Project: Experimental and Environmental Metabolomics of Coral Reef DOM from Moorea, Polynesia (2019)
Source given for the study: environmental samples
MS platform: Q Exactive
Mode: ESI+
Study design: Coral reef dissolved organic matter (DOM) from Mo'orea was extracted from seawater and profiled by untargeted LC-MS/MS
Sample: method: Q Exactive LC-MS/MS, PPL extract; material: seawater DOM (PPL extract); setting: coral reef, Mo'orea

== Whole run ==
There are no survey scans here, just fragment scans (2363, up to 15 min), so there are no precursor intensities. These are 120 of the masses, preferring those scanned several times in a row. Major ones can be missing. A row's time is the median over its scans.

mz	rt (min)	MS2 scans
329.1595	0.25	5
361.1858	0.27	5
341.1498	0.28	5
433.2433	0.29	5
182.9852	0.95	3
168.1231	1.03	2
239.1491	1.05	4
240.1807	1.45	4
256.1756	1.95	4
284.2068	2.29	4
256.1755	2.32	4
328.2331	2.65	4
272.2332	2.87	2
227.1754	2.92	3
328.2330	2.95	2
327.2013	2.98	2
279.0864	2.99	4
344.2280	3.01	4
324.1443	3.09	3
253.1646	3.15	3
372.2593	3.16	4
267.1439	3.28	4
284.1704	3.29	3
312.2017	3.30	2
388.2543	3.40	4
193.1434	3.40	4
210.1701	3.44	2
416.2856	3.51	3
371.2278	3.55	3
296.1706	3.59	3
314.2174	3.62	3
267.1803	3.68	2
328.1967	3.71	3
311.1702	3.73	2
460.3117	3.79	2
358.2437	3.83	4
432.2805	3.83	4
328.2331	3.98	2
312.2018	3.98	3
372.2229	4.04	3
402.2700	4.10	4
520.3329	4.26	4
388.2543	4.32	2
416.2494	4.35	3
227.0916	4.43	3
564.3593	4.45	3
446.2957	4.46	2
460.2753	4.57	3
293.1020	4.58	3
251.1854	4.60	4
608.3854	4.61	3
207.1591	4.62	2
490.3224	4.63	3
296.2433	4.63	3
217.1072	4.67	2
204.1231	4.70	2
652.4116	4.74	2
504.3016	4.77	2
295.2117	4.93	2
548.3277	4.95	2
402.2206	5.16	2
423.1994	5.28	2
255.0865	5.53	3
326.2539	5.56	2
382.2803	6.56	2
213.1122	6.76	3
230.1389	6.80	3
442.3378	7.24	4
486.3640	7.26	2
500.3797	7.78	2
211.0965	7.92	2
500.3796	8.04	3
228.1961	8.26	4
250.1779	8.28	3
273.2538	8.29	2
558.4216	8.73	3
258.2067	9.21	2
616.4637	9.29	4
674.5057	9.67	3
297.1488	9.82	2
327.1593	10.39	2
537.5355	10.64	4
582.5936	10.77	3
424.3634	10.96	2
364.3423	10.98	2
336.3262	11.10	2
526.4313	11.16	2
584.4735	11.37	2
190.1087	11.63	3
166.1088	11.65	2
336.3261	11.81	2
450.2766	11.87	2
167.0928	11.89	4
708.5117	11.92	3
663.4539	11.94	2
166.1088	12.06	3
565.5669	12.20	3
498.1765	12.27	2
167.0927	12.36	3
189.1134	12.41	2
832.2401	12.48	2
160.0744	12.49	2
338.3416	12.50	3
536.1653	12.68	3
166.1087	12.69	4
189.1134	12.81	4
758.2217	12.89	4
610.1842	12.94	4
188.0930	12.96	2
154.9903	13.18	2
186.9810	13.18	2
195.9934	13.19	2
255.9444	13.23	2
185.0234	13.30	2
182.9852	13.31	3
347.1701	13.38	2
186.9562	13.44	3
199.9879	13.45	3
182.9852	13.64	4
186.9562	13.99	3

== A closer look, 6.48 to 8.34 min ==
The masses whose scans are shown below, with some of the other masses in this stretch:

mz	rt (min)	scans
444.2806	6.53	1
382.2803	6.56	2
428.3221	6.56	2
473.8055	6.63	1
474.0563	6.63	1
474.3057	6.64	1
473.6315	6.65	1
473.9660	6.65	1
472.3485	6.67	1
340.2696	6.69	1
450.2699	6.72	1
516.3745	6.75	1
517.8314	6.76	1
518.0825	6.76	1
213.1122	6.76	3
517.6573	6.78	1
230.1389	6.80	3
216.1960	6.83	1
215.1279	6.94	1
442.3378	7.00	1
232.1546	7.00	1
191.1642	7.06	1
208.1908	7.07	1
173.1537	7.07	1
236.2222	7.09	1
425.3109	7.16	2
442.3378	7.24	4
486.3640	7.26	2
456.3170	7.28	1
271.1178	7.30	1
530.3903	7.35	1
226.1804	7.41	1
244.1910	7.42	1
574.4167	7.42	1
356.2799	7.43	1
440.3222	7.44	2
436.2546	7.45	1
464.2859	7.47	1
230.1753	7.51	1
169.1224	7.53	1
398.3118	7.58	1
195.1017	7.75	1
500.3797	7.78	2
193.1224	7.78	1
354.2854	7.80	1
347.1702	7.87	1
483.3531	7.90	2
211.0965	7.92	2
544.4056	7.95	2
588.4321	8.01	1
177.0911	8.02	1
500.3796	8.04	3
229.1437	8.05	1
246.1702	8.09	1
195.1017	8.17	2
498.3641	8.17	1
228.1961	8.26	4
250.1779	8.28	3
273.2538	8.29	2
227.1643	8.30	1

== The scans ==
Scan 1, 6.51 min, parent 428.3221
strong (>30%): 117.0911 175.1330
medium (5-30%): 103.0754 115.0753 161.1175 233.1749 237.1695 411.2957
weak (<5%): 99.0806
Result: Ion C20H46NO8+, likely [M+NH4]+ of C20H42O8; structure open.
Annotated peaks:
  m/z 99.0806 C6H11O+
  m/z 103.0754 C5H11O2+
  m/z 115.0753 C6H11O2+
  m/z 117.0911 C6H13O2+
  m/z 161.1175 C8H17O3+
  m/z 175.1330 C9H19O3+
  m/z 233.1749 C12H25O4+
  m/z 237.1695 C11H25O5+
  m/z 411.2957 C20H43O8+ loss of NH3

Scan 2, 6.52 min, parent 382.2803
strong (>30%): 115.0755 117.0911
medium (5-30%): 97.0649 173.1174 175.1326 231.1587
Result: Ion C18H40NO7+, likely [M+NH4]+ of C18H36O7; structure open. Class: Organooxygen compounds.
Possible structures for C18H36O7 [M+NH4]+ (probability):
  CC(O)COC(C)COC(C)COC(C)COC(C)COCC1CO1 (in silico): 7%
  CC(O)COC(C)COCC(C)OCC(C)OCC1COC(C)(C)O1: 4%
  CC(=O)COCC(C)OCC(C)OCC(C)OCC(C)OCC(C)O (in silico): 3%
  none of these: 86%
Annotated peaks:
  m/z 97.0649 C6H9O+
  m/z 115.0755 C6H11O2+
  m/z 117.0911 C6H13O2+
  m/z 173.1174 C9H17O3+
  m/z 175.1326 C9H19O3+

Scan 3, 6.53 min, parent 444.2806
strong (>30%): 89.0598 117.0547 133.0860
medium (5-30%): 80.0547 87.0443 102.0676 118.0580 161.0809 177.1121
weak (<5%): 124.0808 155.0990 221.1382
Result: Ion C19H42NO10+, likely [M+NH4]+ of C19H38O10; structure open. Class: Carboxylic acids and derivatives.
Annotated peaks:
  m/z 87.0443 C4H7O2+
  m/z 89.0598 C4H9O2+
  m/z 117.0547 C5H9O3+
  m/z 133.0860 C6H13O3+
  m/z 161.0809 C7H13O4+
  m/z 177.1121 C8H17O4+
  m/z 221.1382 C10H21O5+

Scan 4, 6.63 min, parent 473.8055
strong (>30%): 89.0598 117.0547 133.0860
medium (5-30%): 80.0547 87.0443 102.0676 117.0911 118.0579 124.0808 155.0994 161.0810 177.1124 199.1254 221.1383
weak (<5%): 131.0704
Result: By mass alone: 161.0810 C7H13O4+, 133.0860 C6H13O3+, 117.0911 C6H13O2+, 117.0547 C5H9O3+, 89.0598 C4H9O2+, 87.0443 C4H7O2+. Formula: undetermined. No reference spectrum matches.

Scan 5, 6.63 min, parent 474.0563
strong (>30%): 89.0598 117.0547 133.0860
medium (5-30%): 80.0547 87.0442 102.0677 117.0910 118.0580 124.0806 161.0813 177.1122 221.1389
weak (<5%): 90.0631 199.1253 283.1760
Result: By mass alone: 161.0813 C7H13O4+, 133.0860 C6H13O3+, 117.0910 C6H13O2+, 117.0547 C5H9O3+, 89.0598 C4H9O2+, 87.0442 C4H7O2+. Candidate ion formulas, none certain: C14H22NO13P2+, score 0.13. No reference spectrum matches.

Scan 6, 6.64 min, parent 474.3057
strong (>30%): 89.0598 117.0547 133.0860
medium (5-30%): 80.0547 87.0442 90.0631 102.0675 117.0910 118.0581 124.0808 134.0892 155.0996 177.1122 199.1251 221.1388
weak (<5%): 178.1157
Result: By mass alone: 133.0860 C6H13O3+, 117.0910 C6H13O2+, 117.0547 C5H9O3+, 89.0598 C4H9O2+, 87.0442 C4H7O2+. Candidate ion formulas, none certain: C24H44NO8+, score 0.26. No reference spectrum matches.

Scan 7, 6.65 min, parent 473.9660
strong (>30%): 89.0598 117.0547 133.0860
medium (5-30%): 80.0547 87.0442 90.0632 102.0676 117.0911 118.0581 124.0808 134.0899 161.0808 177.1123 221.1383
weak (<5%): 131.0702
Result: By mass alone: 161.0808 C7H13O4+, 133.0860 C6H13O3+, 117.0911 C6H13O2+, 117.0547 C5H9O3+, 89.0598 C4H9O2+, 87.0442 C4H7O2+. Formula: undetermined. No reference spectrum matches.

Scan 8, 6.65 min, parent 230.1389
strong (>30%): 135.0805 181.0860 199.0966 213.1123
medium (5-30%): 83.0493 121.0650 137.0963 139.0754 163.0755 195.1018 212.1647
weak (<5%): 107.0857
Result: The ion is C11H20NO4+.
Annotated peaks:
  m/z 83.0493 C5H7O+
  m/z 107.0857 C8H11+
  m/z 121.0650 C8H9O+
  m/z 135.0805 C9H11O+
  m/z 137.0963 C9H13O+ loss of C2H7NO3
  m/z 139.0754 C8H11O2+ loss of C3H9NO2
  m/z 163.0755 C10H11O2+
  m/z 181.0860 C10H13O3+
  m/z 195.1018 C11H15O3+ loss of H2O + NH3
  m/z 199.0966 C10H15O4+ loss of CH5N
  m/z 213.1123 C11H17O4+ loss of NH3

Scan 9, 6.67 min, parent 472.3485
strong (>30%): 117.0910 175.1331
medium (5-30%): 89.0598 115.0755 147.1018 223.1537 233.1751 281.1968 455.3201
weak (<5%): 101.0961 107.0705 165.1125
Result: Ion C22H50NO9+, likely [M+NH4]+ of C22H46O9; structure open. Class: Organooxygen compounds.
Possible structures for C22H46O9 [M+NH4]+ (probability):
  CC(CO)OCC(C)OCC(C)OCC(C)OCC(C)OCC(C)OCCOCCO (in silico): 9%
  COCC(O)COC(C)COC(C)COC(C)COC(C)COC(C)COC(C)CO: 4%
  none of these: 87%
Annotated peaks:
  m/z 89.0598 C4H9O2+
  m/z 101.0961 C6H13O+
  m/z 107.0705 C4H11O3+
  m/z 115.0755 C6H11O2+
  m/z 117.0910 C6H13O2+
  m/z 147.1018 C7H15O3+
  m/z 165.1125 C7H17O4+
  m/z 175.1331 C9H19O3+
  m/z 223.1537 C10H23O5+
  m/z 233.1751 C12H25O4+
  m/z 281.1968 C13H29O6+

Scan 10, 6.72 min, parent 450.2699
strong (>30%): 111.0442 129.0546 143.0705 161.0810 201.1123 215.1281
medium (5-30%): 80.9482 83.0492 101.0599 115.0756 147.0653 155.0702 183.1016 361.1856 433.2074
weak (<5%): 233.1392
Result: Ion C21H40NO9+, likely [M+NH4]+ of C21H36O9; structure open.
Annotated peaks:
  m/z 83.0492 C5H7O+
  m/z 101.0599 C5H9O2+
  m/z 111.0442 C6H7O2+
  m/z 115.0756 C6H11O2+
  m/z 129.0546 C6H9O3+
  m/z 143.0705 C7H11O3+
  m/z 147.0653 C6H11O4+
  m/z 155.0702 C8H11O3+
  m/z 161.0810 C7H13O4+
  m/z 183.1016 C10H15O3+
  m/z 201.1123 C10H17O4+
  m/z 215.1281 C11H19O4+
  m/z 233.1392 C11H21O5+
  m/z 361.1856 C17H29O8+ loss of C4H11NO

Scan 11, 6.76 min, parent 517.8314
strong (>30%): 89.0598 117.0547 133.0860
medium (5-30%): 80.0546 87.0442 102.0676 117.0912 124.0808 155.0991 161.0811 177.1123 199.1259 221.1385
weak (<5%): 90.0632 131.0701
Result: By mass alone: 161.0811 C7H13O4+, 133.0860 C6H13O3+, 117.0912 C6H13O2+, 117.0547 C5H9O3+, 89.0598 C4H9O2+, 87.0442 C4H7O2+. Formula: undetermined. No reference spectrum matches.

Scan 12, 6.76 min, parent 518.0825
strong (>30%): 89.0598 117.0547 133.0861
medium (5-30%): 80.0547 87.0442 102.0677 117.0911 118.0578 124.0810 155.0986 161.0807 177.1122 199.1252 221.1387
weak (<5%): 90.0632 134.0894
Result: By mass alone: 161.0807 C7H13O4+, 133.0861 C6H13O3+, 117.0911 C6H13O2+, 117.0547 C5H9O3+, 89.0598 C4H9O2+, 87.0442 C4H7O2+. Candidate ion formulas, none certain: C21H22NNaO11P+, score 0.16; C16H26NO14P2+, score 0.16. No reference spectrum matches.

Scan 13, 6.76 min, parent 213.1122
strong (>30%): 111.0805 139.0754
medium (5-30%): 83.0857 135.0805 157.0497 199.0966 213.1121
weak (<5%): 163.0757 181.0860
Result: The ion is C11H17O4+.
Annotated peaks:
  m/z 83.0857 C6H11+
  m/z 111.0805 C7H11O+
  m/z 135.0805 C9H11O+ loss of C2H6O3
  m/z 139.0754 C8H11O2+ loss of C3H6O2
  m/z 157.0497 C7H9O4+ loss of C4H8
  m/z 163.0757 C10H11O2+
  m/z 181.0860 C10H13O3+ loss of CH4O
  m/z 199.0966 C10H15O4+ loss of CH2
  m/z 213.1121 C11H17O4+ (precursor)

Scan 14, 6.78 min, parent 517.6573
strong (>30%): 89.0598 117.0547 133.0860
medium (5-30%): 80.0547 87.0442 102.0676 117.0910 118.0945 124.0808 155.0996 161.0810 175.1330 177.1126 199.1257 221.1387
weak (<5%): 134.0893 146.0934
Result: By mass alone: 161.0810 C7H13O4+, 133.0860 C6H13O3+, 117.0910 C6H13O2+, 117.0547 C5H9O3+, 89.0598 C4H9O2+, 87.0442 C4H7O2+. Formula: undetermined. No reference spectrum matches.

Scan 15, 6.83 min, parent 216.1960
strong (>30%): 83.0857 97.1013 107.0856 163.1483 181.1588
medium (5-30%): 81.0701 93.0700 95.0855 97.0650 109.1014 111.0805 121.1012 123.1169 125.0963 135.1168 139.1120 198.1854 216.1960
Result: The ion is C12H26NO2+.
Annotated peaks:
  m/z 81.0701 C6H9+
  m/z 83.0857 C6H11+
  m/z 93.0700 C7H9+
  m/z 95.0855 C7H11+
  m/z 97.0650 C6H9O+
  m/z 97.1013 C7H13+
  m/z 107.0856 C8H11+
  m/z 109.1014 C8H13+
  m/z 111.0805 C7H11O+
  m/z 121.1012 C9H13+
  m/z 123.1169 C9H15+
  m/z 135.1168 C10H15+
  m/z 139.1120 C9H15O+
  m/z 163.1483 C12H19+ loss of 2 H2O + NH3
  m/z 181.1588 C12H21O+ loss of H2O + NH3
  m/z 198.1854 C12H24NO+ loss of H2O
  m/z 216.1960 C12H26NO2+ (precursor)

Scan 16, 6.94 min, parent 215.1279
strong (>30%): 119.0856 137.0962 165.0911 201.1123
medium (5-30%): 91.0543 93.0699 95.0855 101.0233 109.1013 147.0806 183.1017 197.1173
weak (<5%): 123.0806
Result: The ion is C11H19O4+.
Annotated peaks:
  m/z 91.0543 C7H7+
  m/z 93.0699 C7H9+
  m/z 95.0855 C7H11+
  m/z 101.0233 C4H5O3+
  m/z 109.1013 C8H13+
  m/z 119.0856 C9H11+
  m/z 123.0806 C8H11O+ loss of C3H8O3
  m/z 137.0962 C9H13O+ loss of C2H6O3
  m/z 147.0806 C10H11O+
  m/z 165.0911 C10H13O2+
  m/z 183.1017 C10H15O3+ loss of CH4O
  m/z 197.1173 C11H17O3+ loss of H2O
  m/z 201.1123 C10H17O4+ loss of CH2

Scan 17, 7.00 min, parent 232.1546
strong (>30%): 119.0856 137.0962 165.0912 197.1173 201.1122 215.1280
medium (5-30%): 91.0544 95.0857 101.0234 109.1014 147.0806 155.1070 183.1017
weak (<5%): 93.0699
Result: The ion is C11H22NO4+.
Annotated peaks:
  m/z 91.0544 C7H7+
  m/z 93.0699 C7H9+
  m/z 95.0857 C7H11+
  m/z 101.0234 C4H5O3+
  m/z 109.1014 C8H13+
  m/z 119.0856 C9H11+
  m/z 137.0962 C9H13O+
  m/z 147.0806 C10H11O+
  m/z 155.1070 C9H15O2+ loss of C2H7NO2
  m/z 165.0912 C10H13O2+
  m/z 183.1017 C10H15O3+
  m/z 197.1173 C11H17O3+ loss of H2O + NH3
  m/z 201.1122 C10H17O4+ loss of CH5N
  m/z 215.1280 C11H19O4+ loss of NH3

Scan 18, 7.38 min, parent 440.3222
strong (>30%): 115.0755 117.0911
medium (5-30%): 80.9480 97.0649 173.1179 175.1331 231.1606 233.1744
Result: Ion C21H46NO8+, likely [M+NH4]+ of C21H42O8; structure open. Class: Organooxygen compounds.
Possible structures for C21H42O8 [M+NH4]+ (probability):
  CC(O)COC(C)COC(C)COC(C)COC(C)COC(C)COCC1CO1 (in silico): 13%
  none of these: 87%
Annotated peaks:
  m/z 97.0649 C6H9O+
  m/z 115.0755 C6H11O2+
  m/z 117.0911 C6H13O2+
  m/z 173.1179 C9H17O3+
  m/z 175.1331 C9H19O3+
  m/z 233.1744 C12H25O4+

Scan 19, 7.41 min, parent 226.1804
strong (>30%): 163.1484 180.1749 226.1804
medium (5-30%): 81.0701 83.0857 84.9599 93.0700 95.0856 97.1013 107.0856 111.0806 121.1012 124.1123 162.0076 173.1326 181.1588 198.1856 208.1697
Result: Level 3: related to the [M+H-H2O]+ ion of Brassylic acid, O=C(O)CCCCCCCCCCCC(=O)O, with +HN -O (-0.9840 Da). Ion formula C13H24NO2+. The formula is firmer than the structure.
Annotated peaks:
  m/z 81.0701 C6H9+
  m/z 83.0857 C6H11+
  m/z 93.0700 C7H9+
  m/z 95.0856 C7H11+
  m/z 97.1013 C7H13+
  m/z 107.0856 C8H11+
  m/z 111.0806 C7H11O+
  m/z 121.1012 C9H13+
  m/z 124.1123 C8H14N+
  m/z 163.1484 C12H19+ loss of CH5NO2
  m/z 173.1326 C13H17+ loss of 2 H2O + NH3
  m/z 180.1749 C12H22N+ loss of CH2O2
  m/z 181.1588 C12H21O+ loss of CH3NO
  m/z 208.1697 C13H22NO+ loss of H2O
  m/z 226.1804 C13H24NO2+ (precursor)

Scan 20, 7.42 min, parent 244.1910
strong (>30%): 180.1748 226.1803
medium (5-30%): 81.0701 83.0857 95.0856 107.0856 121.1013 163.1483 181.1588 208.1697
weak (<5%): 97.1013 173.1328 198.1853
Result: Ion C13H26NO3+, likely [M+H]+ of C13H25NO3; structure open. Class: Fatty Acyls.
Possible structures for C13H25NO3 [M+H]+ (probability):
  13-amino-13-oxotridecanoic acid, NC(=O)CCCCCCCCCCCC(=O)O (in silico): 21%
  none of these: 79%
Annotated peaks:
  m/z 81.0701 C6H9+
  m/z 83.0857 C6H11+
  m/z 95.0856 C7H11+
  m/z 97.1013 C7H13+
  m/z 107.0856 C8H11+
  m/z 121.1013 C9H13+
  m/z 163.1483 C12H19+
  m/z 173.1328 C13H17+
  m/z 180.1748 C12H22N+ loss of CH2O2 + H2O
  m/z 181.1588 C12H21O+ loss of CH5NO2
  m/z 198.1853 C12H24NO+ loss of CH2O2
  m/z 208.1697 C13H22NO+ loss of 2 H2O
  m/z 226.1803 C13H24NO2+ loss of H2O

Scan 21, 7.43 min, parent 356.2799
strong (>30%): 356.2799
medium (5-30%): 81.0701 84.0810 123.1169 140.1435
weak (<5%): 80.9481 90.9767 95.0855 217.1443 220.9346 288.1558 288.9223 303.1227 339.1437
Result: Ion C20H38NO4+, likely [M+H]+ of C20H37NO4; structure open. Class: Fatty Acyls.
Possible structures for C20H37NO4 [M+H]+ (probability):
  COC(=O)CCCCCCCCC(=O)OC1CC(C)(C)NC(C)(C)C1 (in silico): 20%
  none of these: 80%
Annotated peaks:
  m/z 81.0701 C6H9+
  m/z 84.0810 C5H10N+
  m/z 95.0855 C7H11+
  m/z 123.1169 C9H15+
  m/z 140.1435 C9H18N+
  m/z 217.1443 C11H21O4+
  m/z 356.2799 C20H38NO4+ (precursor)

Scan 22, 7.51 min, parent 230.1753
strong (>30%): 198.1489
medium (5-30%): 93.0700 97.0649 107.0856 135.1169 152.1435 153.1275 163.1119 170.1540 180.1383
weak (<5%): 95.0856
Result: Ion C12H24NO3+, likely [M+H]+ of C12H23NO3; structure open. Class: Fatty Acyls.
Annotated peaks:
  m/z 93.0700 C7H9+
  m/z 95.0856 C7H11+
  m/z 97.0649 C6H9O+
  m/z 107.0856 C8H11+
  m/z 135.1169 C10H15+
  m/z 152.1435 C10H18N+ loss of C2H6O3
  m/z 153.1275 C10H17O+ loss of C2H7NO2
  m/z 163.1119 C11H15O+
  m/z 170.1540 C10H20NO+ loss of C2H4O2
  m/z 180.1383 C11H18NO+
  m/z 198.1489 C11H20NO2+ loss of CH4O

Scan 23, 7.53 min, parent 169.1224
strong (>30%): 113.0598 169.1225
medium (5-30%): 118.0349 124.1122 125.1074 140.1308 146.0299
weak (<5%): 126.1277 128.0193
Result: Ion C10H17O2+, likely [M+H]+ of C10H16O2; structure open.
Annotated peaks:
  m/z 113.0598 C6H9O2+ loss of C4H8
  m/z 169.1225 C10H17O2+ (precursor)

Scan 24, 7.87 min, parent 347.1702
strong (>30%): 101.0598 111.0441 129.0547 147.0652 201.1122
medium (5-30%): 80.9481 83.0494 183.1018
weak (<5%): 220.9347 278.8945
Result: Ion C16H27O8+, likely [M+H]+ of C16H26O8; structure open.
Possible structures for C16H26O8 [M+H]+ (probability):
  6-[4-(5-carboxypentanoyloxy)butoxy]-6-oxohexanoic acid, O=C(O)CCCCC(=O)OCCCCOC(=O)CCCCC(=O)O: 42%
  6-[3-(5-carboxypentanoyloxy)butoxy]-6-oxohexanoic acid, CC(CCOC(=O)CCCCC(=O)O)OC(=O)CCCCC(=O)O: 15%
  CC(COC(=O)CCCCC(=O)O)COC(=O)CCCCC(=O)O: 5%
  none of these: 38%
Annotated peaks:
  m/z 83.0494 C5H7O+
  m/z 101.0598 C5H9O2+
  m/z 111.0441 C6H7O2+
  m/z 129.0547 C6H9O3+
  m/z 147.0652 C6H11O4+
  m/z 183.1018 C10H15O3+
  m/z 201.1122 C10H17O4+

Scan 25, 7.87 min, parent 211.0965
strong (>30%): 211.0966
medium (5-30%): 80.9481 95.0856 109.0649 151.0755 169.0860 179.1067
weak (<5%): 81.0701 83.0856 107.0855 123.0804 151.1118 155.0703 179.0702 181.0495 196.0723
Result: Ion C11H15O4+, likely [M+H]+ of C11H14O4; structure open.
Annotated peaks:
  m/z 81.0701 C6H9+
  m/z 83.0856 C6H11+
  m/z 95.0856 C7H11+
  m/z 107.0855 C8H11+
  m/z 109.0649 C7H9O+
  m/z 123.0804 C8H11O+ loss of C3H4O3
  m/z 151.0755 C9H11O2+ loss of C2H4O2
  m/z 155.0703 C8H11O3+ loss of C3H4O
  m/z 169.0860 C9H13O3+ loss of C2H2O
  m/z 179.0702 C10H11O3+ loss of CH4O
  m/z 181.0495 C9H9O4+ loss of C2H6
  m/z 211.0966 C11H15O4+ (precursor)

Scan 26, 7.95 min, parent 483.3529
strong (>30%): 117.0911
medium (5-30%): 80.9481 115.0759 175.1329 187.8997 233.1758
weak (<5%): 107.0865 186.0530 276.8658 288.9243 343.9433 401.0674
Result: [M+H]+ of C24H50O9; best candidate, uncertain: PPG (8), CC(O)COC(C)COC(C)COC(C)COC(C)COC(C)COC(C)COC(C)CO. Class: Organooxygen compounds.
Possible structures for C24H50O9 [M+H]+ (probability):
  PPG (8), CC(O)COC(C)COC(C)COC(C)COC(C)COC(C)COC(C)COC(C)CO: 60%
  CC(O)COC(C)COC(C)COC(C)COCC(C)OCC(C)OCC(C)OCC(C)O: 6%
  OCCCOCCCOCCCOCCCOCCCOCCCOCCCOCCCO: 6%
  none of these: 28%
Annotated peaks:
  m/z 107.0865 C8H11+
  m/z 115.0759 C6H11O2+
  m/z 117.0911 C6H13O2+
  m/z 175.1329 C9H19O3+
  m/z 233.1758 C12H25O4+

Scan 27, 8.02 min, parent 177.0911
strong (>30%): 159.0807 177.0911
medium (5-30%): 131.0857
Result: The ion is C11H13O2+.
Annotated peaks:
  m/z 131.0857 C10H11+ loss of CH2O2
  m/z 159.0807 C11H11O+ loss of H2O
  m/z 177.0911 C11H13O2+ (precursor)

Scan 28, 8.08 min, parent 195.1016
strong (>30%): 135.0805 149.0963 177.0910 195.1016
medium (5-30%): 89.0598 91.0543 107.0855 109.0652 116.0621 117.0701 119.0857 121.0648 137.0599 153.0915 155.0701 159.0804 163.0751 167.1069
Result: Ion C11H15O3+, likely [M+H]+ of C11H14O3; structure open.
Annotated peaks:
  m/z 91.0543 C7H7+
  m/z 107.0855 C8H11+ loss of C3H4O3
  m/z 109.0652 C7H9O+ loss of C4H6O2
  m/z 117.0701 C9H9+ loss of C2H6O3
  m/z 119.0857 C9H11+ loss of C2H4O3
  m/z 121.0648 C8H9O+ loss of C3H6O2
  m/z 135.0805 C9H11O+ loss of C2H4O2
  m/z 137.0599 C8H9O2+ loss of C3H6O
  m/z 149.0963 C10H13O+ loss of CH2O2
  m/z 153.0915 C9H13O2+ loss of C2H2O
  m/z 155.0701 C8H11O3+ loss of C3H4
  m/z 159.0804 C11H11O+ loss of 2 H2O
  m/z 163.0751 C10H11O2+ loss of CH4O
  m/z 167.1069 C10H15O2+ loss of CO
  m/z 177.0910 C11H13O2+ loss of H2O
  m/z 195.1016 C11H15O3+ (precursor)

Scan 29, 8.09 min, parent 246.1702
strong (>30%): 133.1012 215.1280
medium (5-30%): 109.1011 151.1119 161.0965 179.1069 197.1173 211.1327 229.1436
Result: The ion is C12H24NO4+.
Annotated peaks:
  m/z 109.1011 C8H13+
  m/z 133.1012 C10H13+
  m/z 151.1119 C10H15O+
  m/z 161.0965 C11H13O+
  m/z 179.1069 C11H15O2+
  m/z 197.1173 C11H17O3+
  m/z 211.1327 C12H19O3+ loss of H2O + NH3
  m/z 215.1280 C11H19O4+ loss of CH5N
  m/z 229.1436 C12H21O4+ loss of NH3

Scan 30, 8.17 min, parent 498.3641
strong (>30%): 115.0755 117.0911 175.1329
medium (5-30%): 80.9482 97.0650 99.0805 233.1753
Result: Ion C24H52NO9+, likely [M+NH4]+ of C24H48O9; structure open.
Annotated peaks:
  m/z 97.0650 C6H9O+
  m/z 99.0805 C6H11O+
  m/z 115.0755 C6H11O2+
  m/z 117.0911 C6H13O2+
  m/z 175.1329 C9H19O3+
  m/z 233.1753 C12H25O4+

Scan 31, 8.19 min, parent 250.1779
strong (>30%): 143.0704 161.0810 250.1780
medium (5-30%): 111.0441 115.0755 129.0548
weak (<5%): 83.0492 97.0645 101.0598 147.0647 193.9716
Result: Tentatively 13-aminotridec-8-enoic acid, NCCCCC=CCCCCCCC(=O)O or a related isomer (C13H25NO2, [M+Na]+). Class: Fatty Acyls. This ion alone may not settle the call.
Annotated peaks:
  m/z 83.0492 C5H7O+
  m/z 97.0645 C6H9O+
  m/z 101.0598 C5H9O2+
  m/z 111.0441 C6H7O2+
  m/z 115.0755 C6H11O2+
  m/z 250.1780 C13H25NNaO2+ (precursor)

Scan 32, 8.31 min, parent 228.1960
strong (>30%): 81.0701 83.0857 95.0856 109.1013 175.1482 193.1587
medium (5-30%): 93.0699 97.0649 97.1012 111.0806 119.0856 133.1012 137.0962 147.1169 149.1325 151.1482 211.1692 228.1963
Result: Elutes with scan 31, and the two masses fit one molecule, C13H25NO2, as [M+Na]+ there and [M+H]+ here. So this ion is probably C13H26NO2+.
Annotated peaks:
  m/z 81.0701 C6H9+
  m/z 83.0857 C6H11+
  m/z 93.0699 C7H9+
  m/z 95.0856 C7H11+
  m/z 97.0649 C6H9O+
  m/z 97.1012 C7H13+
  m/z 109.1013 C8H13+
  m/z 111.0806 C7H11O+
  m/z 119.0856 C9H11+
  m/z 133.1012 C10H13+
  m/z 147.1169 C11H15+
  m/z 149.1325 C11H17+
  m/z 151.1482 C11H19+ loss of C2H7NO2
  m/z 175.1482 C13H19+ loss of 2 H2O + NH3
  m/z 193.1587 C13H21O+ loss of H2O + NH3
  m/z 211.1692 C13H23O2+ loss of NH3
  m/z 228.1963 C13H26NO2+ (precursor)

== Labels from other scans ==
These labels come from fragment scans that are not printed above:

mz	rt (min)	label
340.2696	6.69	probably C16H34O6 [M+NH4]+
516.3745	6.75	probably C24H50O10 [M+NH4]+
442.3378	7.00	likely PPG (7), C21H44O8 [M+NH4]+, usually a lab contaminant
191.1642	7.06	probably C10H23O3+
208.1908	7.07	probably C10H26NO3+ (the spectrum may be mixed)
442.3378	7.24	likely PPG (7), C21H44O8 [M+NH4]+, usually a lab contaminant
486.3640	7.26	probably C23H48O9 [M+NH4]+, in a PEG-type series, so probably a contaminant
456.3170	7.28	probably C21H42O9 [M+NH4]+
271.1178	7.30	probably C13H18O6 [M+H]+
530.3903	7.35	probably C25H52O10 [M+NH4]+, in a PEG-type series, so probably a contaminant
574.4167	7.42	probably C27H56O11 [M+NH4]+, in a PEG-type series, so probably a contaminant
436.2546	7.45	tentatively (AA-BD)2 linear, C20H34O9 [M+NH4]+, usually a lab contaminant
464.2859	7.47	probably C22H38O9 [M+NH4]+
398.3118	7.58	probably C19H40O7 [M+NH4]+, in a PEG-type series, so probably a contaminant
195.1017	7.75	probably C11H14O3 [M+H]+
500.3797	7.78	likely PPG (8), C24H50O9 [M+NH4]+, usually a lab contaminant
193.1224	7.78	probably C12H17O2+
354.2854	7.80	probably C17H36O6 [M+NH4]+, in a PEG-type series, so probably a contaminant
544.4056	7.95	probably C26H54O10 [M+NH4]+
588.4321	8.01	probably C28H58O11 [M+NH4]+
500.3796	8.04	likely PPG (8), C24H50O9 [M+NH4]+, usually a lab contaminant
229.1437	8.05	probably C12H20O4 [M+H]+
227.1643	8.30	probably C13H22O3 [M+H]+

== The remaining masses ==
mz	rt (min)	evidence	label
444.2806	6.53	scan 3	probably C19H38O10 [M+NH4]+
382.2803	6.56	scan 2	probably C18H36O7 [M+NH4]+
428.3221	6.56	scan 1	probably C20H42O8 [M+NH4]+
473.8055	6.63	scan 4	unassigned
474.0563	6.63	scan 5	unassigned
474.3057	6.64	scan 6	unassigned
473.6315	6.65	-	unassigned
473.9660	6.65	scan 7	unassigned
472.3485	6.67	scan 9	probably C22H46O9 [M+NH4]+
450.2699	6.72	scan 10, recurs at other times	probably C21H36O9 [M+NH4]+ (perhaps background, or a peak's tail)
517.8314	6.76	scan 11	unassigned
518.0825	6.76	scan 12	unassigned
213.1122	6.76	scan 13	C11H17O4+
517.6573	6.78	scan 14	unassigned
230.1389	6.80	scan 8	C11H20NO4+
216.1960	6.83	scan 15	C12H26NO2+
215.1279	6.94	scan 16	C11H19O4+
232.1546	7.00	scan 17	C11H22NO4+
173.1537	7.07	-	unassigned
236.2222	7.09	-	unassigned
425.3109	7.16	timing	probably [M+H]+ of the molecule that gives 442.3378 (likely PPG (7)), usually a lab contaminant
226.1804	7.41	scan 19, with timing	probably [M+H-H2O]+ of the molecule that gives 244.1910 (C13H25NO3)
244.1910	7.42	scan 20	probably C13H25NO3 [M+H]+
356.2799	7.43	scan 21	probably C20H37NO4 [M+H]+
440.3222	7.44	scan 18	probably C21H42O8 [M+NH4]+
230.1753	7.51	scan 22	probably C12H23NO3 [M+H]+
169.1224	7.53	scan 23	probably C10H16O2 [M+H]+
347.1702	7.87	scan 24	probably C16H26O8 [M+H]+
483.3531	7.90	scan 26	tentatively PPG (8), C24H50O9 [M+H]+, usually a lab contaminant
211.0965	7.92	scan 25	probably C11H14O4 [M+H]+
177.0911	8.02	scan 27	C11H13O2+
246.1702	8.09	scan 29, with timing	probably [M+NH4]+ of the molecule that gives 229.1437 (C12H20O4)
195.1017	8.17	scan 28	probably C11H14O3 [M+H]+
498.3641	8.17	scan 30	probably C24H48O9 [M+NH4]+
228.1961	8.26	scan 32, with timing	probably [M+H]+ of the molecule that gives 250.1779 (tentatively 13-aminotridec-8-enoic acid or an isomer)
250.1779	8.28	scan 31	tentatively 13-aminotridec-8-enoic acid or an isomer, C13H25NO2 [M+Na]+
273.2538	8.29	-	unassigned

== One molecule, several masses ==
- At 7.24 min, 2 masses probably come from one molecule, likely PPG (7) (C21H44O8), usually a lab contaminant: 442.3378 [M+NH4]+ and 425.3109 [M+H]+.
- At 7.42 min, 2 masses probably come from one molecule, C13H25NO3: 244.1910 [M+H]+ and 226.1804 [M+H-H2O]+.
- At 8.05 min, 2 masses probably come from one molecule, C12H20O4: 229.1437 [M+H]+ and 246.1702 [M+NH4]+.
- At 8.28 min, 2 masses probably come from one molecule, tentatively 13-aminotridec-8-enoic acid or an isomer (C13H25NO2): 250.1779 [M+Na]+ and 228.1961 [M+H]+.